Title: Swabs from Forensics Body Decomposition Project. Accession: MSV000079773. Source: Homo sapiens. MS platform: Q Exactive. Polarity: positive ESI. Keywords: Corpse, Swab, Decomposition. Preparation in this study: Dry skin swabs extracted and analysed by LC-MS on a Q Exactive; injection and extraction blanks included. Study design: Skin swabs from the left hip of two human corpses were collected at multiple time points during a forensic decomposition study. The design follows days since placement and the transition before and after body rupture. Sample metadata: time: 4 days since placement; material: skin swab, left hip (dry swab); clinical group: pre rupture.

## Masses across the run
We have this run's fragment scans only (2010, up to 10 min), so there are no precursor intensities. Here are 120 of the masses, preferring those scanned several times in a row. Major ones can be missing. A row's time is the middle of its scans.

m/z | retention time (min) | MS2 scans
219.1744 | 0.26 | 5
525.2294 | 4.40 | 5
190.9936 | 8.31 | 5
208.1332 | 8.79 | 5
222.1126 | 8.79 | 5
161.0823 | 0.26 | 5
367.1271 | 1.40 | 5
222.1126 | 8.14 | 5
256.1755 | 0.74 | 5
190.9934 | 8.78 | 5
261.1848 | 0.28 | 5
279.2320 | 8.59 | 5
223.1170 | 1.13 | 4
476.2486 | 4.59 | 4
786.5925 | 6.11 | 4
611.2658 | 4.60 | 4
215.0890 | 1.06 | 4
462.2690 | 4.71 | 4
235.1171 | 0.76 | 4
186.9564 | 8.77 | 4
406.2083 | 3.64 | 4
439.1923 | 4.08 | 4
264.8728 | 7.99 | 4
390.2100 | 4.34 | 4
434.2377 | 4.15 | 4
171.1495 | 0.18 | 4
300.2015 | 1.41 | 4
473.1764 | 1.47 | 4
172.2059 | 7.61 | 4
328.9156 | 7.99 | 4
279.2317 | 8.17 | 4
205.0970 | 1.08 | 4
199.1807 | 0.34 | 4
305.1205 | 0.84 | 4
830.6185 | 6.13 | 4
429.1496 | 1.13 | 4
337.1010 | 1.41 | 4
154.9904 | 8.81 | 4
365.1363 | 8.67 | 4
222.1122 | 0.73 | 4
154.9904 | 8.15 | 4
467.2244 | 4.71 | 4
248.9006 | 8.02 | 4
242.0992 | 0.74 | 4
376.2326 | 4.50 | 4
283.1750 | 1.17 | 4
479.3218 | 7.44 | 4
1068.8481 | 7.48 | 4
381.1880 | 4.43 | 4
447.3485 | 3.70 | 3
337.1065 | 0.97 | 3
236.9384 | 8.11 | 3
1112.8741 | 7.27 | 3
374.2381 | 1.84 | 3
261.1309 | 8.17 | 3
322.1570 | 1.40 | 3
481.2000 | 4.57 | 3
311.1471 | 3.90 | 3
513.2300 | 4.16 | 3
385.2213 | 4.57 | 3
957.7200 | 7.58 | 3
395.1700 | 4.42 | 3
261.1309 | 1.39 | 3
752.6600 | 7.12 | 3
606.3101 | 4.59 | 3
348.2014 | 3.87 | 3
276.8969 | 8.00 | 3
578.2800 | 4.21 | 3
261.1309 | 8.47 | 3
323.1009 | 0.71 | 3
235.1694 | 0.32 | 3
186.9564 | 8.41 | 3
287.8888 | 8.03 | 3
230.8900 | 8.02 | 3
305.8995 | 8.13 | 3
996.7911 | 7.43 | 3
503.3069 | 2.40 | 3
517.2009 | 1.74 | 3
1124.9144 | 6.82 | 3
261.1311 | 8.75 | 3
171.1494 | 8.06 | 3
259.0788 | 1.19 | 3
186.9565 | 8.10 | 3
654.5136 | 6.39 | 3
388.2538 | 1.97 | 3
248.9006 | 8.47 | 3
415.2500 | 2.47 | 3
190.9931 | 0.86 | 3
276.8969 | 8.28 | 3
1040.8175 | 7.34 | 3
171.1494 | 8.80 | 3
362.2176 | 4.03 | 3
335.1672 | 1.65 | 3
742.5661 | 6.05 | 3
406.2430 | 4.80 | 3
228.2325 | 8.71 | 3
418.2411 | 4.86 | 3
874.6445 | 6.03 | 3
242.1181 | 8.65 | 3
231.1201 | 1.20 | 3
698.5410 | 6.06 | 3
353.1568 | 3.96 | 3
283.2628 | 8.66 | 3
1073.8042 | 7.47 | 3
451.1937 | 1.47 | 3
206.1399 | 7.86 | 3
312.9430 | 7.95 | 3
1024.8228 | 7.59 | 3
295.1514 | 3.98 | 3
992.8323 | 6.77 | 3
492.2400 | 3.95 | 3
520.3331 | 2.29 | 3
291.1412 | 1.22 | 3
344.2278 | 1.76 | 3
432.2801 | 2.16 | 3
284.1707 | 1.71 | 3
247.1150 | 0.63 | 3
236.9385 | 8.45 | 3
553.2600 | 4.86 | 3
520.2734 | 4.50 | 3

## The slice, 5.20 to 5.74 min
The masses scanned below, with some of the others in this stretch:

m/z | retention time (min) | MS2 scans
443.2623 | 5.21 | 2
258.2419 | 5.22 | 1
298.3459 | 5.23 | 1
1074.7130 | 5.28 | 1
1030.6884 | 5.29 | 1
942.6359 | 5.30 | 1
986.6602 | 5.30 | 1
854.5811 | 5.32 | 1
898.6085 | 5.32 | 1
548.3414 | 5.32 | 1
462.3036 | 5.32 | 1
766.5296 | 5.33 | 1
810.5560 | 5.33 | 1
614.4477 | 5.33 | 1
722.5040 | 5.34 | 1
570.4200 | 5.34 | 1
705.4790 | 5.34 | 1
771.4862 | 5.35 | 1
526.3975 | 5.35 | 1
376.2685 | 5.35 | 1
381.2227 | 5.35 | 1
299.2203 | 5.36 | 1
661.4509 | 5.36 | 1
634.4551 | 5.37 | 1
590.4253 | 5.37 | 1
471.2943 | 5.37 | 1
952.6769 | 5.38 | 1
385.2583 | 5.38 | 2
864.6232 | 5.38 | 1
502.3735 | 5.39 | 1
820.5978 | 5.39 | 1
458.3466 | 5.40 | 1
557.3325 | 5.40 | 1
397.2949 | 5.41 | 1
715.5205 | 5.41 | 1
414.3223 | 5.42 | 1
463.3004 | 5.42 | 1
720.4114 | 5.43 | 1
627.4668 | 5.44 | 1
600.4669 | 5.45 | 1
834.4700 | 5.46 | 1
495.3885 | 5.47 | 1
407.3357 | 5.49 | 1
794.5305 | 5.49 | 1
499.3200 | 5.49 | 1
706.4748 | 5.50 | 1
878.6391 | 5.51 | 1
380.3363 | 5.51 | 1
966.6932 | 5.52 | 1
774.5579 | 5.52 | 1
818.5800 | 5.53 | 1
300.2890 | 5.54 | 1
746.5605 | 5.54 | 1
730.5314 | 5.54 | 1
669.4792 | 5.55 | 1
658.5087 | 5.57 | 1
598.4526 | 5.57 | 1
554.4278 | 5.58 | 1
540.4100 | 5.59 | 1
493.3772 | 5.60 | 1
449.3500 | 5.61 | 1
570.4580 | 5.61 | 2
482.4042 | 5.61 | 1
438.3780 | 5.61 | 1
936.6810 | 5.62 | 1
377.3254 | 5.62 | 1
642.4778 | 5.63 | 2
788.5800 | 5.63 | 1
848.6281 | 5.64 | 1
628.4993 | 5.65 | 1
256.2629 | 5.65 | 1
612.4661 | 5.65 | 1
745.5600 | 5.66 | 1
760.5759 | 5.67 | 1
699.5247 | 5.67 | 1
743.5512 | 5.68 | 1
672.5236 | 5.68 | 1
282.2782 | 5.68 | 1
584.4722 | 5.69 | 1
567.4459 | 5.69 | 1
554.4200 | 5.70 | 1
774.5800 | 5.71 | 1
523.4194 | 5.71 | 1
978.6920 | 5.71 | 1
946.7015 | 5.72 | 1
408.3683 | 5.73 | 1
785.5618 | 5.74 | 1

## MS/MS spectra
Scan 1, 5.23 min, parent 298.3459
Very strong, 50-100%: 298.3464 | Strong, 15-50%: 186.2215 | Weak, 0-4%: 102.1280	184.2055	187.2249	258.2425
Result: Ion formula C20H44N+; adduct and structure open. (p = 0.97). Likely class: Organonitrogen compounds.
Peak assignments:
m/z 298.3464 C20H44N+ (precursor)
m/z 186.2215 C12H28N+
m/z 102.1280 C6H16N+

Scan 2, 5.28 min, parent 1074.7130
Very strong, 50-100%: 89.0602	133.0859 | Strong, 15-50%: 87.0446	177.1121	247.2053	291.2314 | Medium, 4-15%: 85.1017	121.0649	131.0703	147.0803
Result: Fragments with one fitting formula: 89.0602 C4H9O2+, 87.0446 C4H7O2+, 85.1017 C6H13+.

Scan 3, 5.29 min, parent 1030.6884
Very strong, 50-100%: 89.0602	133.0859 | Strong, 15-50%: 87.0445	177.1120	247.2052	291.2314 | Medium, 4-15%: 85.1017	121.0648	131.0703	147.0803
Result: [M+NH4]+ of C51H96O19, probably CCCCCCCCCc1ccc(OCCOCCOCCOCCOCCOCCOCCOCCOCCOCCOCCOCCOCCOCCOCCOCCOCCOCCO)cc1. (p = 0.74).
Peak assignments:
m/z 291.2314 C19H31O2+ (*CCOCCOc1ccc(CCCCCCCCC)cc1)
m/z 247.2052 C17H27O+ (*CCOc1ccc(CCCCCCCCC)cc1)
m/z 147.0803 C10H11O+
m/z 131.0703 C6H11O3+
m/z 121.0648 C8H9O+
m/z 89.0602 C4H9O2+ (*CCOCCO)
m/z 87.0445 C4H7O2+
m/z 85.1017 C6H13+ (*CCCCCC)
Ranked candidates for C51H96O19 [M+NH4]+:
CCCCCCCCCc1ccc(OCCOCCOCCOCCOCCOCCOCCOCCOCCOCCOCCOCCOCCOCCOCCOCCOCCOCCO)cc1 (0.74)
something else (0.26)

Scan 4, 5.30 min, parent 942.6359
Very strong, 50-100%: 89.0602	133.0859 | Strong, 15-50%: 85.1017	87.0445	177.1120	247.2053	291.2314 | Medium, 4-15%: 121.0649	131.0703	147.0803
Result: [M+NH4]+ of C47H88O17; a weak lead is CCCCCCCCCc1ccc(OCCOCCOCCOCCOCCOCCOCCOCCOCCOCCOCCOCCOCCOCCOCCOCCO)cc1 or something close to it. (p = 0.51).
Peak assignments:
m/z 291.2314 C19H31O2+
m/z 247.2053 C17H27O+
m/z 147.0803 C10H11O+
m/z 131.0703 C6H11O3+
m/z 121.0649 C8H9O+
m/z 89.0602 C4H9O2+
m/z 87.0445 C4H7O2+
m/z 85.1017 C6H13+
Ranked candidates for C47H88O17 [M+NH4]+:
CCCCCCCCCc1ccc(OCCOCCOCCOCCOCCOCCOCCOCCOCCOCCOCCOCCOCCOCCOCCOCCO)cc1 (0.22)
something else (0.78)

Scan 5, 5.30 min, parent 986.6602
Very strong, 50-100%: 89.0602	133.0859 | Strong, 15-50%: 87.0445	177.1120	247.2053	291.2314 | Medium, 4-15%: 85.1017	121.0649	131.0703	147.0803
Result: Tentatively CCCCCCCCCc1ccc(OCCOCCOCCOCCOCCOCCOCCOCCOCCOCCOCCOCCOCCOCCOCCOCCOCCO)cc1 (C49H92O18, [M+NH4]+). (p = 0.60).
Peak assignments:
m/z 291.2314 C19H31O2+
m/z 247.2053 C17H27O+
m/z 147.0803 C10H11O+
m/z 131.0703 C6H11O3+
m/z 121.0649 C8H9O+
m/z 89.0602 C4H9O2+
m/z 87.0445 C4H7O2+
m/z 85.1017 C6H13+
Ranked candidates for C49H92O18 [M+NH4]+:
CCCCCCCCCc1ccc(OCCOCCOCCOCCOCCOCCOCCOCCOCCOCCOCCOCCOCCOCCOCCOCCOCCO)cc1 (0.60)
something else (0.40)

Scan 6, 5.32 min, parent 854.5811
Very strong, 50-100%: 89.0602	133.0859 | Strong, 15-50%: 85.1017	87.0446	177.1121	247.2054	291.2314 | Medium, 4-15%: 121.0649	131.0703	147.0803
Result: [M+NH4]+ of C43H80O15; a weak lead is CCCCCCCCCc1ccc(OCCOCCOCCOCCOCCOCCOCCOCCOCCOCCOCCOCCOCCOCCO)cc1 or something close to it. (p = 0.52). Likely class: Phenol ethers.
Peak assignments:
m/z 291.2314 C19H31O2+
m/z 247.2054 C17H27O+
m/z 147.0803 C10H11O+
m/z 131.0703 C6H11O3+
m/z 121.0649 C8H9O+
m/z 89.0602 C4H9O2+
m/z 87.0446 C4H7O2+
m/z 85.1017 C6H13+
Ranked candidates for C43H80O15 [M+NH4]+:
CCCCCCCCCc1ccc(OCCOCCOCCOCCOCCOCCOCCOCCOCCOCCOCCOCCOCCOCCO)cc1 (0.33)
CCC(C)CCC(CC)c1ccc(OCCOCCOCCOCCOCCOCCOCCOCCOCCOCCOCCOCCOCCOCCO)cc1 (0.06)
CCCCCCC(C)(C)c1ccc(OCCOCCOCCOCCOCCOCCOCCOCCOCCOCCOCCOCCOCCOCCO)cc1 (0.04)
something else (0.57)

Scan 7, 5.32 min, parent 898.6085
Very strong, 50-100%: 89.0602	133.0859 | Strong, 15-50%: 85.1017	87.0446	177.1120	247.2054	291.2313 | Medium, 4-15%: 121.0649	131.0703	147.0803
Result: [M+NH4]+ of C45H84O16; a weak lead is CCCCCCCCCc1ccc(OCCOCCOCCOCCOCCOCCOCCOCCOCCOCCOCCOCCOCCOCCOCCO)cc1 or something close to it. (p = 0.52).
Peak assignments:
m/z 291.2313 C19H31O2+
m/z 247.2054 C17H27O+
m/z 147.0803 C10H11O+
m/z 131.0703 C6H11O3+
m/z 121.0649 C8H9O+
m/z 89.0602 C4H9O2+
m/z 87.0446 C4H7O2+
m/z 85.1017 C6H13+
Ranked candidates for C45H84O16 [M+NH4]+:
CCCCCCCCCc1ccc(OCCOCCOCCOCCOCCOCCOCCOCCOCCOCCOCCOCCOCCOCCOCCO)cc1 (0.39)
CCC(C)CCC(CC)c1ccc(OCCOCCOCCOCCOCCOCCOCCOCCOCCOCCOCCOCCOCCOCCOCCO)cc1 (0.04)
something else (0.57)

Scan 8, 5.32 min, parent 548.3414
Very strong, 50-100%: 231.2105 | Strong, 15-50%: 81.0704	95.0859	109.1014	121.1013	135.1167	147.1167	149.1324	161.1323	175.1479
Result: Ion formula probably C27H50NO10+. (p = 0.56).
Peak assignments:
m/z 231.2105 C17H27+
m/z 175.1479 C13H19+
m/z 161.1323 C12H17+
m/z 149.1324 C11H17+
m/z 147.1167 C11H15+
m/z 135.1167 C10H15+
m/z 121.1013 C9H13+
m/z 109.1014 C8H13+
m/z 95.0859 C7H11+
m/z 81.0704 C6H9+

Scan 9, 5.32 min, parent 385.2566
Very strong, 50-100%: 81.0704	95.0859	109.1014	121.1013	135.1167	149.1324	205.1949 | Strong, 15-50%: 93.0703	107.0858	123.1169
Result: Ion C21H37O6+, likely [M+H]+ of C21H36O6; structure open. (p = 0.83).
Peak assignments:
m/z 205.1949 C15H25+
m/z 149.1324 C11H17+
m/z 135.1167 C10H15+
m/z 123.1169 C9H15+
m/z 121.1013 C9H13+
m/z 109.1014 C8H13+
m/z 107.0858 C8H11+
m/z 95.0859 C7H11+
m/z 93.0703 C7H9+
m/z 81.0704 C6H9+

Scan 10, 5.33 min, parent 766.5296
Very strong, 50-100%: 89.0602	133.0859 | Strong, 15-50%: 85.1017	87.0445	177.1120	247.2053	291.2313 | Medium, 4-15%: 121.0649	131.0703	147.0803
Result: [M+NH4]+ of C39H72O13; a weak lead is CCCCCCCCCc1ccc(OCCOCCOCCOCCOCCOCCOCCOCCOCCOCCOCCOCCO)cc1 or something close to it. (p = 0.52).
Peak assignments:
m/z 291.2313 C19H31O2+
m/z 247.2053 C17H27O+
m/z 147.0803 C10H11O+
m/z 131.0703 C6H11O3+
m/z 121.0649 C8H9O+
m/z 89.0602 C4H9O2+
m/z 87.0445 C4H7O2+
m/z 85.1017 C6H13+
Ranked candidates for C39H72O13 [M+NH4]+:
CCCCCCCCCc1ccc(OCCOCCOCCOCCOCCOCCOCCOCCOCCOCCOCCOCCO)cc1 (0.33)
CCCCCCC(C)(C)c1ccc(OCCOCCOCCOCCOCCOCCOCCOCCOCCOCCOCCOCCO)cc1 (0.04)
something else (0.63)

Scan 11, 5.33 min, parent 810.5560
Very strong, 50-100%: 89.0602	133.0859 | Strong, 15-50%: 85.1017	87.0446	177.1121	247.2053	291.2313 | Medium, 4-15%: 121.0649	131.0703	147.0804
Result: [M+NH4]+ of C41H76O14; a weak lead is CCCCCCCCCc1ccc(OCCOCCOCCOCCOCCOCCOCCOCCOCCOCCOCCOCCOCCO)cc1 or something close to it. (p = 0.52). Likely class: Phenol ethers.
Peak assignments:
m/z 291.2313 C19H31O2+
m/z 247.2053 C17H27O+
m/z 147.0804 C10H11O+
m/z 131.0703 C6H11O3+
m/z 121.0649 C8H9O+
m/z 89.0602 C4H9O2+
m/z 87.0446 C4H7O2+
m/z 85.1017 C6H13+
Ranked candidates for C41H76O14 [M+NH4]+:
CCCCCCCCCc1ccc(OCCOCCOCCOCCOCCOCCOCCOCCOCCOCCOCCOCCOCCO)cc1 (0.23)
CCCCCCC(C)(C)c1ccc(OCCOCCOCCOCCOCCOCCOCCOCCOCCOCCOCCOCCOCCO)cc1 (0.05)
CCC(C)CCC(CC)c1ccc(OCCOCCOCCOCCOCCOCCOCCOCCOCCOCCOCCOCCOCCO)cc1 (0.05)
CCCCCC(C)(CC)c1ccc(OCCOCCOCCOCCOCCOCCOCCOCCOCCOCCOCCOCCOCCO)cc1 (0.03)
something else (0.64)

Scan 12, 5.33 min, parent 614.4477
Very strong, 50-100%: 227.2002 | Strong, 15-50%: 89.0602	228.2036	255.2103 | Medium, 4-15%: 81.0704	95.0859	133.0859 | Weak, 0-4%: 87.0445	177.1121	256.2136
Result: Ion C30H64NO11+, likely [M+NH4]+ of C30H60O11; structure open. (p = 0.81).
Peak assignments:
m/z 255.2103 C19H27+
m/z 227.2002 C14H27O2+
m/z 95.0859 C7H11+
m/z 89.0602 C4H9O2+
m/z 81.0704 C6H9+
Ranked candidates for C30H60O11 [M+NH4]+:
CCCCCCCCCCCC(=O)OCCOCCOCCOCCOCCOCCOCCOCCOCCO (0.49)
something else (0.51)

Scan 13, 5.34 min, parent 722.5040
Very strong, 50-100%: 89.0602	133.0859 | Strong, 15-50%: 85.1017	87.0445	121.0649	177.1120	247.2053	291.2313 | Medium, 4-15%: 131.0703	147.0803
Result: [M+NH4]+ of C37H68O12; a weak lead is CCCCCCCCCc1ccc(OCCOCCOCCOCCOCCOCCOCCOCCOCCOCCOCCO)cc1 or something close to it. (p = 0.52). Likely class: Phenol ethers.
Peak assignments:
m/z 291.2313 C19H31O2+
m/z 247.2053 C17H27O+
m/z 147.0803 C10H11O+
m/z 131.0703 C6H11O3+
m/z 121.0649 C8H9O+
m/z 89.0602 C4H9O2+
m/z 87.0445 C4H7O2+
m/z 85.1017 C6H13+
Ranked candidates for C37H68O12 [M+NH4]+:
CCCCCCCCCc1ccc(OCCOCCOCCOCCOCCOCCOCCOCCOCCOCCOCCO)cc1 (0.34)
CCCCCCC(C)(C)c1ccc(OCCOCCOCCOCCOCCOCCOCCOCCOCCOCCOCCO)cc1 (0.09)
CCC(C)CCC(CC)c1ccc(OCCOCCOCCOCCOCCOCCOCCOCCOCCOCCOCCO)cc1 (0.04)
something else (0.53)

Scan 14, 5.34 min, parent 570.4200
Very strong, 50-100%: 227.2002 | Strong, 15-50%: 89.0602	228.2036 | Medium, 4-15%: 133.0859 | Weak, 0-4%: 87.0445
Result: [M+NH4]+ of C28H56O10; probably CCCCCCCCCCCC(=O)OCCOCCOCCOCCOCCOCCOCCOCCO or a near isomer. (p = 0.76). Likely class: Fatty Acyls.
Peak assignments:
m/z 227.2002 C14H27O2+
m/z 89.0602 C4H9O2+

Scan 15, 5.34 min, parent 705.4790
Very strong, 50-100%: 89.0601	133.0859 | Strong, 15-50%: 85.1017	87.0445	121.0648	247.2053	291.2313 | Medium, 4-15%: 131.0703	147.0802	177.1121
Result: Elutes with scan 13, and together they fit one molecule, C37H68O12, as [M+NH4]+ there and [M+H]+ here. [M+H]+ of C37H68O12; a weak lead is CCCCCCCCCc1ccc(OCCOCCOCCOCCOCCOCCOCCOCCOCCOCCOCCO)cc1 or something close to it. (p = 0.52). Likely class: Phenol ethers.
Peak assignments:
m/z 291.2313 C19H31O2+
m/z 247.2053 C17H27O+
m/z 147.0802 C10H11O+
m/z 131.0703 C6H11O3+
m/z 121.0648 C8H9O+
m/z 89.0601 C4H9O2+
m/z 87.0445 C4H7O2+
m/z 85.1017 C6H13+
Ranked candidates for C37H68O12 [M+H]+:
CCCCCCCCCc1ccc(OCCOCCOCCOCCOCCOCCOCCOCCOCCOCCOCCO)cc1 (0.38)
CCCCCCC(C)(C)c1ccc(OCCOCCOCCOCCOCCOCCOCCOCCOCCOCCOCCO)cc1 (0.04)
CCC(C)CCC(CC)c1ccc(OCCOCCOCCOCCOCCOCCOCCOCCOCCOCCOCCO)cc1 (0.03)
something else (0.55)

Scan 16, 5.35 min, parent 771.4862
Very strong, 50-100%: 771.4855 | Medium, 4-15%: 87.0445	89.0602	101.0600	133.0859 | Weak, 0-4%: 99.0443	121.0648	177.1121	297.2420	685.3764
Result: Comes out with scan 10, and the two masses fit one molecule, C39H72O13, as [M+NH4]+ there and [M+Na]+ here. [M+Na]+ of C39H72O13; a weak lead is CCCCCCCCCc1ccc(OCCOCCOCCOCCOCCOCCOCCOCCOCCOCCOCCOCCO)cc1 or something close to it. Another ion of the same compound would help confirm this. (p = 0.51).
Peak assignments:
m/z 771.4855 C39H72NaO13+ (precursor)
m/z 685.3764 C33H58NaO13+ (loss of C6H14)
m/z 121.0648 C8H9O+
m/z 101.0600 C5H9O2+
m/z 99.0443 C5H7O2+
m/z 89.0602 C4H9O2+
m/z 87.0445 C4H7O2+

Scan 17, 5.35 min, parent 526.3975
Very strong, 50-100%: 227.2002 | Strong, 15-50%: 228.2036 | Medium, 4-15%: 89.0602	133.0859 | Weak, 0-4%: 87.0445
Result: [M+NH4]+ of C26H52O9; probably CCCCCCCCCCCC(=O)OCCOCCOCCOCCOCCOCCOCCO or a near isomer. (p = 0.72). Likely class: Fatty Acyls.
Peak assignments:
m/z 227.2002 C14H27O2+
m/z 89.0602 C4H9O2+

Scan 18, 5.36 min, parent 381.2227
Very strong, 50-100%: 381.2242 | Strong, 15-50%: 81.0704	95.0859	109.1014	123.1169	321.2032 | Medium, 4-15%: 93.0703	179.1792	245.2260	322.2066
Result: Ion C19H34NaO6+, likely [M+Na]+ of C19H34O6; structure open. Another ion of the same compound would help confirm this. (p = 0.88).
Peak assignments:
m/z 381.2242 C19H34NaO6+ (precursor)
m/z 321.2032 C17H30NaO4+ (loss of C2H4O2)
m/z 179.1792 C13H23+
m/z 123.1169 C9H15+
m/z 109.1014 C8H13+
m/z 95.0859 C7H11+
m/z 93.0703 C7H9+
m/z 81.0704 C6H9+

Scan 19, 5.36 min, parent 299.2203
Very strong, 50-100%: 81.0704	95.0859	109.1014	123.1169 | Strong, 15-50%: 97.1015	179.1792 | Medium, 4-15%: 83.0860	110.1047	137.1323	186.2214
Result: Ion C17H31O4+, likely [M+H]+ of C17H30O4; structure open. (p = 0.82).
Peak assignments:
m/z 179.1792 C13H23+
m/z 137.1323 C10H17+
m/z 123.1169 C9H15+
m/z 109.1014 C8H13+
m/z 97.1015 C7H13+
m/z 95.0859 C7H11+
m/z 83.0860 C6H11+
m/z 81.0704 C6H9+

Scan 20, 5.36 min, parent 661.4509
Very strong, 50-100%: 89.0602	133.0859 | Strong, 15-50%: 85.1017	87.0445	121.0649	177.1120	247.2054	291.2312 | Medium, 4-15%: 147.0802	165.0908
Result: [M+H]+ of C35H64O11; a weak lead is CCCCCCCCCc1ccc(OCCOCCOCCOCCOCCOCCOCCOCCOCCOCCO)cc1 or something close to it. (p = 0.52). Likely class: Phenol ethers.
Peak assignments:
m/z 291.2312 C19H31O2+
m/z 247.2054 C17H27O+
m/z 165.0908 C10H13O2+
m/z 147.0802 C10H11O+
m/z 121.0649 C8H9O+
m/z 89.0602 C4H9O2+
m/z 87.0445 C4H7O2+
m/z 85.1017 C6H13+
Ranked candidates for C35H64O11 [M+H]+:
CCCCCCCCCc1ccc(OCCOCCOCCOCCOCCOCCOCCOCCOCCOCCO)cc1 (0.28)
CC(C)C(C)CC(C)(C)c1ccc(OCCOCCOCCOCCOCCOCCOCCOCCOCCOCCO)cc1 (0.07)
CCCCCCC(C)(C)c1ccc(OCCOCCOCCOCCOCCOCCOCCOCCOCCOCCO)cc1 (0.03)
CCC(C)CCC(CC)c1ccc(OCCOCCOCCOCCOCCOCCOCCOCCOCCOCCO)cc1 (0.03)
CC(C)CCCCCCc1ccc(OCCOCCOCCOCCOCCOCCOCCOCCOCCOCCO)cc1 (0.03)
something else (0.56)

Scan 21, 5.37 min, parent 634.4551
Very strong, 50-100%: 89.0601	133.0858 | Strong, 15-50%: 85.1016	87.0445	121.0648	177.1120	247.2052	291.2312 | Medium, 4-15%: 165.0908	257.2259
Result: C33H60O10, [M+NH4]+: Nonoxynol-9 or an isomer (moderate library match). c1cc(CCCCCCCCC)ccc1OCCOCCOCCOCCOCCOCCOCCOCCOCCO. (Benzenoids / Phenol ethers).
Peak assignments:
m/z 291.2312 C19H31O2+
m/z 247.2052 C17H27O+
m/z 165.0908 C10H13O2+
m/z 121.0648 C8H9O+
m/z 89.0601 C4H9O2+
m/z 87.0445 C4H7O2+
m/z 85.1016 C6H13+

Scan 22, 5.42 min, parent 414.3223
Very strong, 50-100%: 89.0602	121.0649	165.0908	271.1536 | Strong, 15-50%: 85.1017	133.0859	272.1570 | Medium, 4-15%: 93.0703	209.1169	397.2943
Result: Ion C23H44NO5+, likely [M+NH4]+ of C23H40O5; structure open. (p = 0.98).
Peak assignments:
m/z 397.2943 C23H41O5+ (loss of NH3)
m/z 271.1536 C14H23O5+
m/z 209.1169 C12H17O3+
m/z 165.0908 C10H13O2+
m/z 121.0649 C8H9O+
m/z 93.0703 C7H9+
m/z 85.1017 C6H13+

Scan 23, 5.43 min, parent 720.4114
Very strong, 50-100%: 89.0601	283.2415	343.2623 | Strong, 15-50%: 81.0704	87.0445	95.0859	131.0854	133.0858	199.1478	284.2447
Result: Tentative formulas, best first: C42H58NO9+, score 0.13. Fragments with one fitting formula: 131.0854 C10H11+, 95.0859 C7H11+, 89.0601 C4H9O2+, 87.0445 C4H7O2+, 81.0704 C6H9+.

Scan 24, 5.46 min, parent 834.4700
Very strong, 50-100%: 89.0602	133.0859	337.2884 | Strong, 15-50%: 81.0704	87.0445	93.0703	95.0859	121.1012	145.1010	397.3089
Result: Fragments with one fitting formula: 145.1010 C11H13+, 121.1012 C9H13+, 95.0859 C7H11+, 93.0703 C7H9+, 89.0602 C4H9O2+, 87.0445 C4H7O2+, 81.0704 C6H9+.

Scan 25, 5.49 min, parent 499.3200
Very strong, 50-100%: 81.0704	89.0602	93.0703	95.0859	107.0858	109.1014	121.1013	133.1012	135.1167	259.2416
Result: Tentative formulas, best first: C27H48O6P+, score 0.10. Fragments with one fitting formula: 135.1167 C10H15+, 121.1013 C9H13+, 109.1014 C8H13+, 107.0858 C8H11+, 95.0859 C7H11+, 93.0703 C7H9+, 89.0602 C4H9O2+, 81.0704 C6H9+.

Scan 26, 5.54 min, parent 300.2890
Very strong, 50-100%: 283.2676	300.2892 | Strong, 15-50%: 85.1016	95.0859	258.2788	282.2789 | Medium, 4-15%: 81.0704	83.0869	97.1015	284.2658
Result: Ion formula C18H38NO2+; adduct and structure open. (p = 1.00). Likely class: Organonitrogen compounds.
Peak assignments:
m/z 300.2892 C18H38NO2+ (precursor)
m/z 282.2789 C18H36NO+ (loss of H2O)
m/z 258.2788 C16H36NO+ (loss of C2H2O)
m/z 97.1015 C7H13+
m/z 95.0859 C7H11+
m/z 85.1016 C6H13+
m/z 81.0704 C6H9+

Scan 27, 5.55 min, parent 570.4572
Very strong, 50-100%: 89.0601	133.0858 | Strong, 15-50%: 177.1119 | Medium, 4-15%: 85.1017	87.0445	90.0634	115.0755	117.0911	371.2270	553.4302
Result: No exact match. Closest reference: Polidocanol, CCCCCCCCCCCCOCCOCCOCCOCCOCCOCCOCCOCCOCCO ([M+NH4]+ 600.4681), shifted by -30.0106 (-CH2O). (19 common, 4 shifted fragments) Formula C29H60O9, [M+NH4]+. The link is tentative.
Peak assignments:
m/z 553.4302 C29H61O9+ (loss of NH3)
m/z 371.2270 C16H35O9+
m/z 117.0911 C6H13O2+
m/z 89.0601 C4H9O2+
m/z 87.0445 C4H7O2+
m/z 85.1017 C6H13+

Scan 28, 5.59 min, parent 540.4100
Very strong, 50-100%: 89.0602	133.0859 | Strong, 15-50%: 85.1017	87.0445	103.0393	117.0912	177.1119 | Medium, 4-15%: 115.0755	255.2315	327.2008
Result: Ion formula probably C27H58NO9+. The call may need more than this one scan. (p = 0.65).
Peak assignments:
m/z 327.2008 C14H31O8+
m/z 255.2315 C16H31O2+
m/z 117.0912 C6H13O2+
m/z 115.0755 C6H11O2+
m/z 103.0393 C4H7O3+
m/z 89.0602 C4H9O2+
m/z 87.0445 C4H7O2+
m/z 85.1017 C6H13+
Ranked candidates for C27H54O9 [M+NH4]+:
CCCCCCCCCCCC(=O)OCCOCCOCCOCCOCCOCCOCCOC (0.24)
something else (0.76)

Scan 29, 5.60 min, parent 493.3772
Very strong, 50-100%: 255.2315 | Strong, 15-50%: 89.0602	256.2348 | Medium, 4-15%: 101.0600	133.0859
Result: [M+H]+ of C26H52O8; a weak lead is CCCCCCCCCCCCCC(=O)OCCOCCOCCOCCOCCOCCO or something close to it. (p = 0.67). Likely class: Fatty Acyls.
Peak assignments:
m/z 255.2315 C16H31O2+
m/z 101.0600 C5H9O2+
m/z 89.0602 C4H9O2+

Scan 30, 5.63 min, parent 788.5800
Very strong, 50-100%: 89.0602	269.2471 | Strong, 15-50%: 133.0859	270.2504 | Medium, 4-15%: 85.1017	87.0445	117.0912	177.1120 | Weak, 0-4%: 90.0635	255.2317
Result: Ion formula probably C40H83O14+. What was isolated is the M+1 isotope of that ion. (p = 0.58)

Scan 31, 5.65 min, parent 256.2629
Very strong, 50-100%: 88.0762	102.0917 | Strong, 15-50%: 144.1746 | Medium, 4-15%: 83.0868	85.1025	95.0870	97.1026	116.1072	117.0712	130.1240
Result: Tentative formulas, best first: C16H34NO+, score 0.79. If right, neutral C16H33NO, [M+H]+. Assuming C16H34NO+: peaks explained: 144.1746 C9H22N+, 116.1072 C6H14NO+, 102.0917 C5H12NO+, 88.0762 C4H10NO+.

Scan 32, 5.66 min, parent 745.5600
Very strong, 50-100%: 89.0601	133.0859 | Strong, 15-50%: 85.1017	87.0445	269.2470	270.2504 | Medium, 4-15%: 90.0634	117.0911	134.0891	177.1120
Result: Fragments with one fitting formula: 89.0601 C4H9O2+, 87.0445 C4H7O2+, 85.1017 C6H13+.

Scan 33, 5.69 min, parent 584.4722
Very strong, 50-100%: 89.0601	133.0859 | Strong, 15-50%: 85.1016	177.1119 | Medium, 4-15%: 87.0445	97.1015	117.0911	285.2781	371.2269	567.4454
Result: [M+NH4]+ of C30H62O9; a weak lead is CCCCCCCCCCCCCCOCCOCCOCCOCCOCCOCCOCCOCCO or something close to it. (p = 0.65). Likely class: Organooxygen compounds.
Peak assignments:
m/z 567.4454 C30H63O9+ (loss of NH3)
m/z 371.2269 C16H35O9+
m/z 285.2781 C18H37O2+
m/z 117.0911 C6H13O2+
m/z 97.1015 C7H13+
m/z 89.0601 C4H9O2+
m/z 87.0445 C4H7O2+
m/z 85.1016 C6H13+

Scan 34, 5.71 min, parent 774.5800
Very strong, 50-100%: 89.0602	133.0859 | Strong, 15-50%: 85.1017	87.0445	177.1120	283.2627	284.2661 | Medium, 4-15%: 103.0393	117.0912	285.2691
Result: Fragments with one fitting formula: 103.0393 C4H7O3+, 89.0602 C4H9O2+, 87.0445 C4H7O2+, 85.1017 C6H13+.

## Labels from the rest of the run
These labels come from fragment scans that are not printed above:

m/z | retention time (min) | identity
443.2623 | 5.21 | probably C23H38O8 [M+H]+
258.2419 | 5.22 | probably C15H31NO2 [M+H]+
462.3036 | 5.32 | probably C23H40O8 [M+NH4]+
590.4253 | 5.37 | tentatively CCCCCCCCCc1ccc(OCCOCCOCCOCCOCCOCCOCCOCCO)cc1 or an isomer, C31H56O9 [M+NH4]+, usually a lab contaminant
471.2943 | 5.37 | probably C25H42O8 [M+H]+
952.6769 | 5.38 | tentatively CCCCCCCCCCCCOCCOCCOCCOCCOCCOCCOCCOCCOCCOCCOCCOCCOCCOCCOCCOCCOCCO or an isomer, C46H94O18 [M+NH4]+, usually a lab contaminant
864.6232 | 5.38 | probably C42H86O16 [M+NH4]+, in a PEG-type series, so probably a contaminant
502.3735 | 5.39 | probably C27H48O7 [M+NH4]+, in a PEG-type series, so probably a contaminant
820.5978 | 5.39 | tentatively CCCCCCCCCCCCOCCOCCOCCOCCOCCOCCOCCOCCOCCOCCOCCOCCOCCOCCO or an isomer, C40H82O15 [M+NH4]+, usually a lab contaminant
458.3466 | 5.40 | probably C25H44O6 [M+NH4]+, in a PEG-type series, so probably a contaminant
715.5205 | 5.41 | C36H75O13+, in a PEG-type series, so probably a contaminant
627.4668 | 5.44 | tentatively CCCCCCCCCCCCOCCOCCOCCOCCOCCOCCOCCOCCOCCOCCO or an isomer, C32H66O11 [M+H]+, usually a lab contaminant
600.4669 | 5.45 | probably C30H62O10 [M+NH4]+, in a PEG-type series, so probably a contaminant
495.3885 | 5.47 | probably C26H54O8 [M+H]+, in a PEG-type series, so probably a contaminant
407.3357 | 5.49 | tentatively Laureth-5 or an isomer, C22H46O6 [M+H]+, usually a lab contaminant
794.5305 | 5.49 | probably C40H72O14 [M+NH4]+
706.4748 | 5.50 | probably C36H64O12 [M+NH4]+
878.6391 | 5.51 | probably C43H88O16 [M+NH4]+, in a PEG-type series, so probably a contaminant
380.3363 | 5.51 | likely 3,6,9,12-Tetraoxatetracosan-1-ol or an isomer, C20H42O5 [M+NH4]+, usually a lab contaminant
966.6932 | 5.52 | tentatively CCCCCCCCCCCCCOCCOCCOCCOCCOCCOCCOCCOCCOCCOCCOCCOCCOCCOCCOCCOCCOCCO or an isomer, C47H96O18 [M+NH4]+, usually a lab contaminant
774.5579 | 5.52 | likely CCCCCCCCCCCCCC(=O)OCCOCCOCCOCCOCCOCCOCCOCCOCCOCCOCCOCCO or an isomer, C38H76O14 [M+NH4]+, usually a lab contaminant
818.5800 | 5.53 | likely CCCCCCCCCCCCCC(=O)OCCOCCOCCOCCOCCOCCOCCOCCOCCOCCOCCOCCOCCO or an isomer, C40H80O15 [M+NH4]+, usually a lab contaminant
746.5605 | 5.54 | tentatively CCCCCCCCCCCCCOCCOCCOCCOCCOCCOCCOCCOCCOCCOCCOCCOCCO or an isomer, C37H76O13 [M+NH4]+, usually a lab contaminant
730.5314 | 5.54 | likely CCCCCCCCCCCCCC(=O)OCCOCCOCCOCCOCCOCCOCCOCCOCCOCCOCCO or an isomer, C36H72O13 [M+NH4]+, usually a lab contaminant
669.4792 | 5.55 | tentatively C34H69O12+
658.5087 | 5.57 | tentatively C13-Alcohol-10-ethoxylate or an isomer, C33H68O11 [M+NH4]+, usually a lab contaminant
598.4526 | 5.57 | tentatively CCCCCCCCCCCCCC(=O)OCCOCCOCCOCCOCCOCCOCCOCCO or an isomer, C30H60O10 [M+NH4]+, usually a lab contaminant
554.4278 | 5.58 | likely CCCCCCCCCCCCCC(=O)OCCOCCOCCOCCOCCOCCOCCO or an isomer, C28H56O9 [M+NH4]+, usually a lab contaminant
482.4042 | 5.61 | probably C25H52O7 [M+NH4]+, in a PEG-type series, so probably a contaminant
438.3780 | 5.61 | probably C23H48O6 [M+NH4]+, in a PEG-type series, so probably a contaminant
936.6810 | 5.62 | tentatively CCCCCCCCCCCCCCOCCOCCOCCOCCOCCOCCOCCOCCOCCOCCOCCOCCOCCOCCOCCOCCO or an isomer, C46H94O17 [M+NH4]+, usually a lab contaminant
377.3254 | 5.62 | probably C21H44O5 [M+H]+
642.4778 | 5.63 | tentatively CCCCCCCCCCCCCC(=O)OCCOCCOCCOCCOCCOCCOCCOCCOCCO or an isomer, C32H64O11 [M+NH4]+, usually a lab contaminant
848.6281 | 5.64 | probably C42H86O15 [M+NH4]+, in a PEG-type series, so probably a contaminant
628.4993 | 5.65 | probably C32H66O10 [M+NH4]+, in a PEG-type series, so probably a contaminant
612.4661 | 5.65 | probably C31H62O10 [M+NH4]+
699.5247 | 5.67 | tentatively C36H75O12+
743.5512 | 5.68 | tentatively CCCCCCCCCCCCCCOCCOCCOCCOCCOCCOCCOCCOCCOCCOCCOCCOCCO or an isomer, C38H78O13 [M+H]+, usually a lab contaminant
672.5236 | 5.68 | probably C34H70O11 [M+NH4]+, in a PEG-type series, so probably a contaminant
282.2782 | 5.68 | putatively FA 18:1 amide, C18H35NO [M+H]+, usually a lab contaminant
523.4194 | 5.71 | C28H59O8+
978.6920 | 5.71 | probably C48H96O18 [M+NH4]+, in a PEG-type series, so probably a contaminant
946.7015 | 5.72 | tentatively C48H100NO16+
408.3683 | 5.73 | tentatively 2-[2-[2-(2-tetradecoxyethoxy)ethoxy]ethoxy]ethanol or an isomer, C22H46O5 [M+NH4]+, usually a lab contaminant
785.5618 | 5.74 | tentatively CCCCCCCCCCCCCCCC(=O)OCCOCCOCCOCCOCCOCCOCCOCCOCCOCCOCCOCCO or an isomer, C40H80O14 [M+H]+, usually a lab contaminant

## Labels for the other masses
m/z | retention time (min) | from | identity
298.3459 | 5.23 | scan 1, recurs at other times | C20H44N+ (perhaps background, or a peak's tail)
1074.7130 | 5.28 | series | probably an ethoxylated polymer, in a series 44.026 Da apart in neutral mass
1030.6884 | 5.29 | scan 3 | likely CCCCCCCCCc1ccc(OCCOCCOCCOCCOCCOCCOCCOCCOCCOCCOCCOCCOCCOCCOCCOCCOCCOCCO)cc1, C51H96O19 [M+NH4]+, usually a lab contaminant
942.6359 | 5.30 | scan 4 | tentatively CCCCCCCCCc1ccc(OCCOCCOCCOCCOCCOCCOCCOCCOCCOCCOCCOCCOCCOCCOCCOCCO)cc1 or an isomer, C47H88O17 [M+NH4]+, usually a lab contaminant
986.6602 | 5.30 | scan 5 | tentatively CCCCCCCCCc1ccc(OCCOCCOCCOCCOCCOCCOCCOCCOCCOCCOCCOCCOCCOCCOCCOCCOCCO)cc1, C49H92O18 [M+NH4]+, usually a lab contaminant
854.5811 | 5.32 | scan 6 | tentatively CCCCCCCCCc1ccc(OCCOCCOCCOCCOCCOCCOCCOCCOCCOCCOCCOCCOCCOCCO)cc1 or an isomer, C43H80O15 [M+NH4]+, usually a lab contaminant
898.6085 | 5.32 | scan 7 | tentatively CCCCCCCCCc1ccc(OCCOCCOCCOCCOCCOCCOCCOCCOCCOCCOCCOCCOCCOCCOCCO)cc1 or an isomer, C45H84O16 [M+NH4]+, usually a lab contaminant
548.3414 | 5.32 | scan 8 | tentatively C27H50NO10+
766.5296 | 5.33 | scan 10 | tentatively CCCCCCCCCc1ccc(OCCOCCOCCOCCOCCOCCOCCOCCOCCOCCOCCOCCO)cc1 or an isomer, C39H72O13 [M+NH4]+, usually a lab contaminant
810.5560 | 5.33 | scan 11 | tentatively CCCCCCCCCc1ccc(OCCOCCOCCOCCOCCOCCOCCOCCOCCOCCOCCOCCOCCO)cc1 or an isomer, C41H76O14 [M+NH4]+, usually a lab contaminant
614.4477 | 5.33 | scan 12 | probably C30H60O11 [M+NH4]+
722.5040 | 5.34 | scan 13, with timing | probably [M+NH4]+ of the molecule that gives 705.4790 (C37H68O12), usually a lab contaminant
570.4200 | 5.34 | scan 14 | likely CCCCCCCCCCCC(=O)OCCOCCOCCOCCOCCOCCOCCOCCO or an isomer, C28H56O10 [M+NH4]+, usually a lab contaminant
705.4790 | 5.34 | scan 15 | tentatively CCCCCCCCCc1ccc(OCCOCCOCCOCCOCCOCCOCCOCCOCCOCCOCCO)cc1 or an isomer, C37H68O12 [M+H]+, usually a lab contaminant
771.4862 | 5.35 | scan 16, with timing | probably [M+Na]+ of the molecule that gives 766.5296 (C39H72O13), usually a lab contaminant
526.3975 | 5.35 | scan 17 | likely CCCCCCCCCCCC(=O)OCCOCCOCCOCCOCCOCCOCCO or an isomer, C26H52O9 [M+NH4]+, usually a lab contaminant
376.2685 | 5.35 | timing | probably [M+NH4]+ of the molecule that gives 381.2227 (C19H34O6)
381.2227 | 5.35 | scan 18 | probably C19H34O6 [M+Na]+
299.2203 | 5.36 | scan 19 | probably C17H30O4 [M+H]+
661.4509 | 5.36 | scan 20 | tentatively CCCCCCCCCc1ccc(OCCOCCOCCOCCOCCOCCOCCOCCOCCOCCO)cc1 or an isomer, C35H64O11 [M+H]+, usually a lab contaminant
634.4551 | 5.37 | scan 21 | tentatively Nonoxynol-9 or an isomer, C33H60O10 [M+NH4]+, usually a lab contaminant
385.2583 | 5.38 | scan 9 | probably C21H36O6 [M+H]+
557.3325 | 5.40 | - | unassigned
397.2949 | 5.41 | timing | probably [M+H]+ of the molecule that gives 414.3223 (C23H40O5), in a PEG-type series, so probably a contaminant
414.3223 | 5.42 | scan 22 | probably C23H40O5 [M+NH4]+, in a PEG-type series, so probably a contaminant
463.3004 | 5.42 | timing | probably [M+Na]+ of the molecule that gives 458.3466 (C25H44O6), in a PEG-type series, so probably a contaminant
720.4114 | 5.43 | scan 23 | unassigned
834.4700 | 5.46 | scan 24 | unassigned
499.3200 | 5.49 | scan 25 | unassigned
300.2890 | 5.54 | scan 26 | C18H38NO2+
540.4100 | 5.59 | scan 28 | tentatively C27H58NO9+
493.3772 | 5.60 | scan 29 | tentatively CCCCCCCCCCCCCC(=O)OCCOCCOCCOCCOCCOCCO or an isomer, C26H52O8 [M+H]+, usually a lab contaminant
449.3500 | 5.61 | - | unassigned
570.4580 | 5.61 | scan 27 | probably C29H60O9 [M+NH4]+, in a PEG-type series, so probably a contaminant
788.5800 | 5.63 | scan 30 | perhaps an isotope peak of C40H83O14+
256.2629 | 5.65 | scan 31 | unassigned
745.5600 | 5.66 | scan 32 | unassigned
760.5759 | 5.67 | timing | probably [M+NH4]+ of the molecule that gives 743.5512 (C38H78O13), usually a lab contaminant
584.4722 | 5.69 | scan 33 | tentatively CCCCCCCCCCCCCCOCCOCCOCCOCCOCCOCCOCCOCCO or an isomer, C30H62O9 [M+NH4]+, usually a lab contaminant
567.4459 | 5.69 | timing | probably [M+H]+ of the molecule that gives 584.4722 (tentatively CCCCCCCCCCCCCCOCCOCCOCCOCCOCCOCCOCCOCCO or an isomer), usually a lab contaminant
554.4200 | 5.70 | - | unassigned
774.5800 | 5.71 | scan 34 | unassigned

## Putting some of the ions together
- At 5.33 min, 2 masses probably come from one molecule, tentatively CCCCCCCCCc1ccc(OCCOCCOCCOCCOCCOCCOCCOCCOCCOCCOCCOCCO)cc1 or an isomer (C39H72O13), usually a lab contaminant: 766.5296 [M+NH4]+ and 771.4862 [M+Na]+.
- At 5.34 min, 2 masses probably come from one molecule, tentatively CCCCCCCCCc1ccc(OCCOCCOCCOCCOCCOCCOCCOCCOCCOCCOCCO)cc1 or an isomer (C37H68O12), usually a lab contaminant: 705.4790 [M+H]+ and 722.5040 [M+NH4]+.
- At 5.35 min, 2 masses probably come from one molecule, C19H34O6: 381.2227 [M+Na]+ and 376.2685 [M+NH4]+.
- At 5.40 min, 2 masses probably come from one molecule, C25H44O6, in a PEG-type series, so probably a contaminant: 458.3466 [M+NH4]+ and 463.3004 [M+Na]+.
- At 5.42 min, 2 masses probably come from one molecule, C23H40O5, in a PEG-type series, so probably a contaminant: 414.3223 [M+NH4]+ and 397.2949 [M+H]+.
- At 5.68 min, 2 masses probably come from one molecule, tentatively CCCCCCCCCCCCCCOCCOCCOCCOCCOCCOCCOCCOCCOCCOCCOCCOCCO or an isomer (C38H78O13), usually a lab contaminant: 743.5512 [M+H]+ and 760.5759 [M+NH4]+.
- At 5.69 min, 2 masses probably come from one molecule, tentatively CCCCCCCCCCCCCCOCCOCCOCCOCCOCCOCCOCCOCCO or an isomer (C30H62O9), usually a lab contaminant: 584.4722 [M+NH4]+ and 567.4459 [M+H]+.